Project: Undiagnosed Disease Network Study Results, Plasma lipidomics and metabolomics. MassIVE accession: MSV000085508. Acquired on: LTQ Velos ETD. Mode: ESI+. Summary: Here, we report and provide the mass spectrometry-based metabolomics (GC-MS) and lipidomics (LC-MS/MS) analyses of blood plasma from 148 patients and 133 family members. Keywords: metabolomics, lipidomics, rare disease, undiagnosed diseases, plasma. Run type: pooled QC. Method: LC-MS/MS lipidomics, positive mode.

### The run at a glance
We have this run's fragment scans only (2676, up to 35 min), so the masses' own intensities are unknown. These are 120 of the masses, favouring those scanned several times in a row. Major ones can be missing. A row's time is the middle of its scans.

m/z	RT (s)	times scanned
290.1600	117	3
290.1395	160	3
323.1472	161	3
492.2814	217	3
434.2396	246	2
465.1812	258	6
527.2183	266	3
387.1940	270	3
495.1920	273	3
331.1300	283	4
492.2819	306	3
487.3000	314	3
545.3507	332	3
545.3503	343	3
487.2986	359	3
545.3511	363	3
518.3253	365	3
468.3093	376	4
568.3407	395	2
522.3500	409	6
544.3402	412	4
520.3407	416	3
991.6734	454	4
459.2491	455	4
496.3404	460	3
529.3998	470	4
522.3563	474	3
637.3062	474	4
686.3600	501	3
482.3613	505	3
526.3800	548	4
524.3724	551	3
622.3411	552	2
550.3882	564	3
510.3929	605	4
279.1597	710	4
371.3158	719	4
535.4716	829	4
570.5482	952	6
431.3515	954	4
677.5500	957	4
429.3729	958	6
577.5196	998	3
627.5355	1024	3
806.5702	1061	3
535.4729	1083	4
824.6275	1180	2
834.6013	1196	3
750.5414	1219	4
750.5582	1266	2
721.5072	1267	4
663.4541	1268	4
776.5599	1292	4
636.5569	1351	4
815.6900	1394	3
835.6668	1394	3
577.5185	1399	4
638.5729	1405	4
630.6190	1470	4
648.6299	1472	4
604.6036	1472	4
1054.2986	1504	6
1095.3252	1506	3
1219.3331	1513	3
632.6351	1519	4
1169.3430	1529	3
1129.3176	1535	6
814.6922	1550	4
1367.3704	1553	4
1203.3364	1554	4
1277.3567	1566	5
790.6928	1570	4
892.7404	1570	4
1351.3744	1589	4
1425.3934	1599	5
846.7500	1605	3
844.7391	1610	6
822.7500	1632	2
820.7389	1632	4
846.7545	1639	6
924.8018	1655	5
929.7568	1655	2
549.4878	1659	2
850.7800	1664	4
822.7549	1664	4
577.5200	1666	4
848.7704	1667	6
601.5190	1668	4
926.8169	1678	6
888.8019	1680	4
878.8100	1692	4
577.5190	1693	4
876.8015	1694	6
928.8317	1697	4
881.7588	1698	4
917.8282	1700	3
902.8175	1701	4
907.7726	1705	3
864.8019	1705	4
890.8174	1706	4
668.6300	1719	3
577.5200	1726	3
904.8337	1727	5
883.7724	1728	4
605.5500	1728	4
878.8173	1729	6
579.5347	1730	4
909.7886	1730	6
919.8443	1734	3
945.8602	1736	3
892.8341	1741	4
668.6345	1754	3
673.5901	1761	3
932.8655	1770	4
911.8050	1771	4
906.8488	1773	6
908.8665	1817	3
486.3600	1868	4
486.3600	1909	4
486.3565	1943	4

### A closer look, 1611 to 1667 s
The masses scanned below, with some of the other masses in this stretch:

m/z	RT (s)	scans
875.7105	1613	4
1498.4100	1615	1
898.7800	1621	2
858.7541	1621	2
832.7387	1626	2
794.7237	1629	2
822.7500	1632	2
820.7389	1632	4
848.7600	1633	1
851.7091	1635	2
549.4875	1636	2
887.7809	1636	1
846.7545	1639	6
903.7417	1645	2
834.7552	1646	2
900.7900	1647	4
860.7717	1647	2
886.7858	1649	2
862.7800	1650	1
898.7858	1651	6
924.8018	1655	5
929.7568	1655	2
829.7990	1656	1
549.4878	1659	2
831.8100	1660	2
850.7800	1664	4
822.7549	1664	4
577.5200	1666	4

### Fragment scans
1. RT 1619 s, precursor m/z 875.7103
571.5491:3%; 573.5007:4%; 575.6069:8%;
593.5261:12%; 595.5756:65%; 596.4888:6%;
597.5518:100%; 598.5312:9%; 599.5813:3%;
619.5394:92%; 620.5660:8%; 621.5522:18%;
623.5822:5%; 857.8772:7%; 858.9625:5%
Composition C55H96NaO6+; not identified further. This scan alone may not settle the call.

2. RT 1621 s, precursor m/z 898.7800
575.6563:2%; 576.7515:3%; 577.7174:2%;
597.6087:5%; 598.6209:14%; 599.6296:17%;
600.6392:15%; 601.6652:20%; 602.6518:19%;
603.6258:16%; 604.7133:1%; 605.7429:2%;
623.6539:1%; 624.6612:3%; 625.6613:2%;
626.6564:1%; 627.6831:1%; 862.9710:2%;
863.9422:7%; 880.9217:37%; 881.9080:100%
Composition C57H102NO6+; not identified further. What was isolated is the M+2 isotope of that ion.

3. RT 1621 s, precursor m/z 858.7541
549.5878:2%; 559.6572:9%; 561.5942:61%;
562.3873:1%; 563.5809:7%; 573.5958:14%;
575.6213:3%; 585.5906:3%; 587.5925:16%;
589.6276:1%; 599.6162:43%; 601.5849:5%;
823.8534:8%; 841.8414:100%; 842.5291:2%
Composition C54H100NO6+; not identified further. This scan alone may not settle the call.

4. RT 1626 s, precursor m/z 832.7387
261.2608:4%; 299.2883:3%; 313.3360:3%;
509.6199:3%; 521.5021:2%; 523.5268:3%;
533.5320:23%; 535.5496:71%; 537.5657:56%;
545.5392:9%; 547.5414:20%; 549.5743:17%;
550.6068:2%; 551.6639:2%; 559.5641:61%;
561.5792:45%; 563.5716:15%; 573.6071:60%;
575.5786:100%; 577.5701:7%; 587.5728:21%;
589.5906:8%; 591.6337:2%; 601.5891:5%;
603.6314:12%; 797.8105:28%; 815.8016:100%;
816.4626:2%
Tentative composition C52H98NO6+.

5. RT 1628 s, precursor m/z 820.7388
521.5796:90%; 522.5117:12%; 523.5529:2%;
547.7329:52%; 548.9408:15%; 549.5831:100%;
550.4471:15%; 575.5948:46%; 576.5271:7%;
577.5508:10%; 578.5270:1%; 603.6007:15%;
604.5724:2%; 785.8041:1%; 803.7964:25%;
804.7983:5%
Composition C51H98NO6+; not identified further. This scan alone may not settle the call.

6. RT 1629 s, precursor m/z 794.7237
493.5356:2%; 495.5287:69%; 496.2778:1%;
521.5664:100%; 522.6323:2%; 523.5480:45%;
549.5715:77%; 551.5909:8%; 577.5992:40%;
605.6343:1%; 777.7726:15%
Tentative composition C49H96NO6+. This scan alone may not settle the call.

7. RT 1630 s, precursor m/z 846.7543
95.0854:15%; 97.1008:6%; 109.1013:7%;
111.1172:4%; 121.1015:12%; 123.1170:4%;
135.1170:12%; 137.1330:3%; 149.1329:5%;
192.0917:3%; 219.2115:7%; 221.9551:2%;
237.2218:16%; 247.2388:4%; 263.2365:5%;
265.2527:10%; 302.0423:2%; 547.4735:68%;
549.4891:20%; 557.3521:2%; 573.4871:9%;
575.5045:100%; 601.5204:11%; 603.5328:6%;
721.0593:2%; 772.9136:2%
triacylglycerol; TG 50:3; C53H96O6; [M+NH4]+. Sum composition; the individual chains are not resolved.
Peak assignments:
  95.0854 C7H11+
  97.1008 C7H13+
  109.1013 C8H13+
  121.1015 C9H13+
  123.1170 C9H15+
  135.1170 C10H15+
  149.1329 C11H17+
  219.2115 C16H27+
  237.2218 C16H29O+
  263.2365 C18H31O+
  265.2527 C18H33O+
  547.4735 C35H63O4+
  549.4891 C35H65O4+
  573.4871 C37H65O4+
  575.5045 C37H67O4+
  601.5204 C39H69O4+
  603.5328 C39H71O4+

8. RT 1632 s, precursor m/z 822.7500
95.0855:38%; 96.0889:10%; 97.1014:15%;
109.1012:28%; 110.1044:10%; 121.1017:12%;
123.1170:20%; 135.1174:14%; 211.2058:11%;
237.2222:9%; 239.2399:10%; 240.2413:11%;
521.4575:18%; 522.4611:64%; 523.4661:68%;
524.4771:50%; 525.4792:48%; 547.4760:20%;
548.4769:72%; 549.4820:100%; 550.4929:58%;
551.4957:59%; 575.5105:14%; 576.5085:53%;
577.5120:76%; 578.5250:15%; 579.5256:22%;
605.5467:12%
Tentative composition C51H98NO6+. What was isolated is the M+2 isotope of that ion.

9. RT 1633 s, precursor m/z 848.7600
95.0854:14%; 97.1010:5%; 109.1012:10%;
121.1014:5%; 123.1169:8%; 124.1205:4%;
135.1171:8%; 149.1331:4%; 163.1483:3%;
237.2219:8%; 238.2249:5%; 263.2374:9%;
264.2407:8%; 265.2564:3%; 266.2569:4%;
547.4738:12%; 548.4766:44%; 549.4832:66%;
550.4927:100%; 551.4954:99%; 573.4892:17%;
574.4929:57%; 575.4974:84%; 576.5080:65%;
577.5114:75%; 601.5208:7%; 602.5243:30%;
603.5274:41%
Composition C53H100NO6+; not identified further. What was isolated is the M+2 isotope of that ion.

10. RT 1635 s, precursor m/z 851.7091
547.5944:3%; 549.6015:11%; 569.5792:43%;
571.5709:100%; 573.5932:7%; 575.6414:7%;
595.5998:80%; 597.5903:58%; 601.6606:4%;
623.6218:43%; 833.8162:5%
Appears at about the same time as scan 7, and the two masses fit one molecule, C53H96O6, as [M+NH4]+ there and [M+Na]+ here. So this ion is probably C53H96NaO6+.

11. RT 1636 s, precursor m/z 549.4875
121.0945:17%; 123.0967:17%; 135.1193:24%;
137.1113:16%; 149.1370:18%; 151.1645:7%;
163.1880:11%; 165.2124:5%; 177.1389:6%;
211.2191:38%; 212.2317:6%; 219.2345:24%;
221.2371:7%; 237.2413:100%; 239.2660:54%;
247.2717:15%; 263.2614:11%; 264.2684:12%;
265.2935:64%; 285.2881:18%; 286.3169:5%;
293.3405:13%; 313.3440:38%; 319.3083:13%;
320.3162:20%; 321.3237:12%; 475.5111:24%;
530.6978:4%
Composition C35H65O4+; not identified further. This scan alone may not settle the call.

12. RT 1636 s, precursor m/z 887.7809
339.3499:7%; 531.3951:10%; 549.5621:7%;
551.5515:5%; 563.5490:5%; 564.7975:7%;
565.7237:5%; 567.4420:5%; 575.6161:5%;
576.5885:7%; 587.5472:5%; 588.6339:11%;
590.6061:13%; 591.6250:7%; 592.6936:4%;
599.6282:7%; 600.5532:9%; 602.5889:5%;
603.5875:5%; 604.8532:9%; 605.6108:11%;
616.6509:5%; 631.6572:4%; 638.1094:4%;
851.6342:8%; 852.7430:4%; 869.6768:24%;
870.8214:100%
Tentative composition C55H103N2O6+. This ion alone may not settle the call.

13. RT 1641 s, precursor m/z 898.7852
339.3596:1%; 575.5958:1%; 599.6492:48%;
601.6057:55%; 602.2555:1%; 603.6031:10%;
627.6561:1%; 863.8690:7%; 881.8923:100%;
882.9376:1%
Composition C57H104NO6+; not identified further. This scan alone may not settle the call.

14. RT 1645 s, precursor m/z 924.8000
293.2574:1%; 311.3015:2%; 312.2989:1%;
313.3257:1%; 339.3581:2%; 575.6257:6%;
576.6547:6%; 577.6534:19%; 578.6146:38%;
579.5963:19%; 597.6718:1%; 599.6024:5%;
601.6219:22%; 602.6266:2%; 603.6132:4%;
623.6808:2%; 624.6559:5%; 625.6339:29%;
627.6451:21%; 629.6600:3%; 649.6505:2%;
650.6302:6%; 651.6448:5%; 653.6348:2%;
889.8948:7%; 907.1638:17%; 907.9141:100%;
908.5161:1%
Tentative composition C59H106NO6+. Some main peaks are unassigned, so the spectrum may be mixed.

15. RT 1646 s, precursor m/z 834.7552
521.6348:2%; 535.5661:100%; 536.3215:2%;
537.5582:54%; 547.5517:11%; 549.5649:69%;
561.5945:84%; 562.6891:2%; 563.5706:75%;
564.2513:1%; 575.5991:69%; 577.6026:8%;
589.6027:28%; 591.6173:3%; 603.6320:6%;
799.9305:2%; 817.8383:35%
Composition C52H100NO6+; not identified further. This scan alone may not settle the call.

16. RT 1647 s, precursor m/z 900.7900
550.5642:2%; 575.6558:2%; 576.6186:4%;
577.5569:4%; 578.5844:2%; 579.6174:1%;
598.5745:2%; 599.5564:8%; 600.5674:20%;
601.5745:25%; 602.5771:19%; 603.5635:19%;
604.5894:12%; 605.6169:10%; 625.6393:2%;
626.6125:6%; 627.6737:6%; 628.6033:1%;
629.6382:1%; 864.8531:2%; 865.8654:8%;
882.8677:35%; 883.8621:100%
Tentative composition C57H104NO6+. What was isolated is the M+2 isotope of that ion.

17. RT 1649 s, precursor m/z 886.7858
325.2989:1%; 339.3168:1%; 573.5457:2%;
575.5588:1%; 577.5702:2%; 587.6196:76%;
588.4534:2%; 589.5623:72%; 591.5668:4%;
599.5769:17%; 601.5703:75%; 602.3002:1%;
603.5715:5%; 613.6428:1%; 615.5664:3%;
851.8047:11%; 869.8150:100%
Tentative composition C56H104NO6+. Some main peaks are unassigned, so the spectrum may be mixed.

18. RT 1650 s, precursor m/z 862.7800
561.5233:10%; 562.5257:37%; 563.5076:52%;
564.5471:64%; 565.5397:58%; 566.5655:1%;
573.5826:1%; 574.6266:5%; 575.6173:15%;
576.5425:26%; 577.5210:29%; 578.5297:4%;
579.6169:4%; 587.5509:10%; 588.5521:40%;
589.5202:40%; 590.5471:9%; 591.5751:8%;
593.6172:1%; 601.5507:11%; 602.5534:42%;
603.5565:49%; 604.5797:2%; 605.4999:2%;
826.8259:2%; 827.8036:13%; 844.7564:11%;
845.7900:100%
Tentative composition C54H102NO6+. What was isolated is the M+2 isotope of that ion.

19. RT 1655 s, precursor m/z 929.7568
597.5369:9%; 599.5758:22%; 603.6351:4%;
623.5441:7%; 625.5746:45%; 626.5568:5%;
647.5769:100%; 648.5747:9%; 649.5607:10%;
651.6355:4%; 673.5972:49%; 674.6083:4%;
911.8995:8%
Likely formula C59H102O6 ([M+Na]+, ion C59H102NaO6+). Class: Glycerolipids. This scan alone may not settle the call.
Peak assignments:
  623.5441 C42H71O3+

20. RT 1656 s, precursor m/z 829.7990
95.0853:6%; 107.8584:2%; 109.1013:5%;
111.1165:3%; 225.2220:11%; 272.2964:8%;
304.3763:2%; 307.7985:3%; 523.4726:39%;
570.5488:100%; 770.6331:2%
By mass alone: 109.1013 C8H13+, 95.0853 C7H11+.

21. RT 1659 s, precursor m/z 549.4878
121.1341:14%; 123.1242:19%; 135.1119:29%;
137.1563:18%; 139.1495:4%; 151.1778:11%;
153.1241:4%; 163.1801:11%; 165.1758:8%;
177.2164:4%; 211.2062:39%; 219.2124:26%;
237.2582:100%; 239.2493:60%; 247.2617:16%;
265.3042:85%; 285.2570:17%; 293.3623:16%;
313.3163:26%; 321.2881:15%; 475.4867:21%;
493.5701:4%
Tentative composition C35H65O4+.

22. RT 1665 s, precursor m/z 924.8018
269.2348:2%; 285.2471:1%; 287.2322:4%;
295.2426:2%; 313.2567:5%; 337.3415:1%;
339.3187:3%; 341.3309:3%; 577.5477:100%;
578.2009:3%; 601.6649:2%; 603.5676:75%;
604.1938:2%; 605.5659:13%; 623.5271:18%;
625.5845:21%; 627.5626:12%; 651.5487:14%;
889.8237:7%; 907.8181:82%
Comes out with scan 19, and the two masses fit one molecule, C59H102O6, as [M+Na]+ there and [M+NH4]+ here. The ion is then C59H106NO6+.

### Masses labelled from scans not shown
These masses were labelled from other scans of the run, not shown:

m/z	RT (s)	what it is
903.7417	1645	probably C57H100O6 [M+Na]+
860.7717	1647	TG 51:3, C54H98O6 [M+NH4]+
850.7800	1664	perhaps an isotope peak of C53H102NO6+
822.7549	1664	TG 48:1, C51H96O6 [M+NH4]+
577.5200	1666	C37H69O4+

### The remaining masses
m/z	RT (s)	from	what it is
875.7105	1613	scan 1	probably C55H96NaO6+
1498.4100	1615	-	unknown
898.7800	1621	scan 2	perhaps an isotope peak of C57H102NO6+
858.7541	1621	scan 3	probably C54H100NO6+
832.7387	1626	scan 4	tentatively C52H98NO6+
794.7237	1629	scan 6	tentatively C49H96NO6+
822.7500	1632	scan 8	perhaps an isotope peak of C51H98NO6+
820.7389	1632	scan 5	probably C51H98NO6+
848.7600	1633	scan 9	perhaps an isotope peak of C53H100NO6+
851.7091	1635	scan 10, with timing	probably [M+Na]+ of the molecule that gives 846.7545 (TG 50:3)
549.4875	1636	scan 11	probably C35H65O4+
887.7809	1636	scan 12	tentatively C55H103N2O6+
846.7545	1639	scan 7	TG 50:3, C53H96O6 [M+NH4]+
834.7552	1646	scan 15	probably C52H100NO6+
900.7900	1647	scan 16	perhaps an isotope peak of C57H104NO6+
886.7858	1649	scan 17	tentatively C56H104NO6+ (the spectrum may be mixed)
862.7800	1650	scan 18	perhaps an isotope peak of C54H102NO6+
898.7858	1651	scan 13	probably C57H104NO6+
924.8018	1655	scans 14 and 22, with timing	probably [M+NH4]+ of the molecule that gives 929.7568 (C59H102O6)
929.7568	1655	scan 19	probably C59H102O6 [M+Na]+
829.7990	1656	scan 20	unknown
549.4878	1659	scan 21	tentatively C35H65O4+
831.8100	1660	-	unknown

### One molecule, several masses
- At 1639 s, 2 masses probably come from one molecule, TG 50:3 (C53H96O6): 846.7545 [M+NH4]+ and 851.7091 [M+Na]+.
- At 1655 s, 2 masses probably come from one molecule, C59H102O6: 929.7568 [M+Na]+ and 924.8018 [M+NH4]+.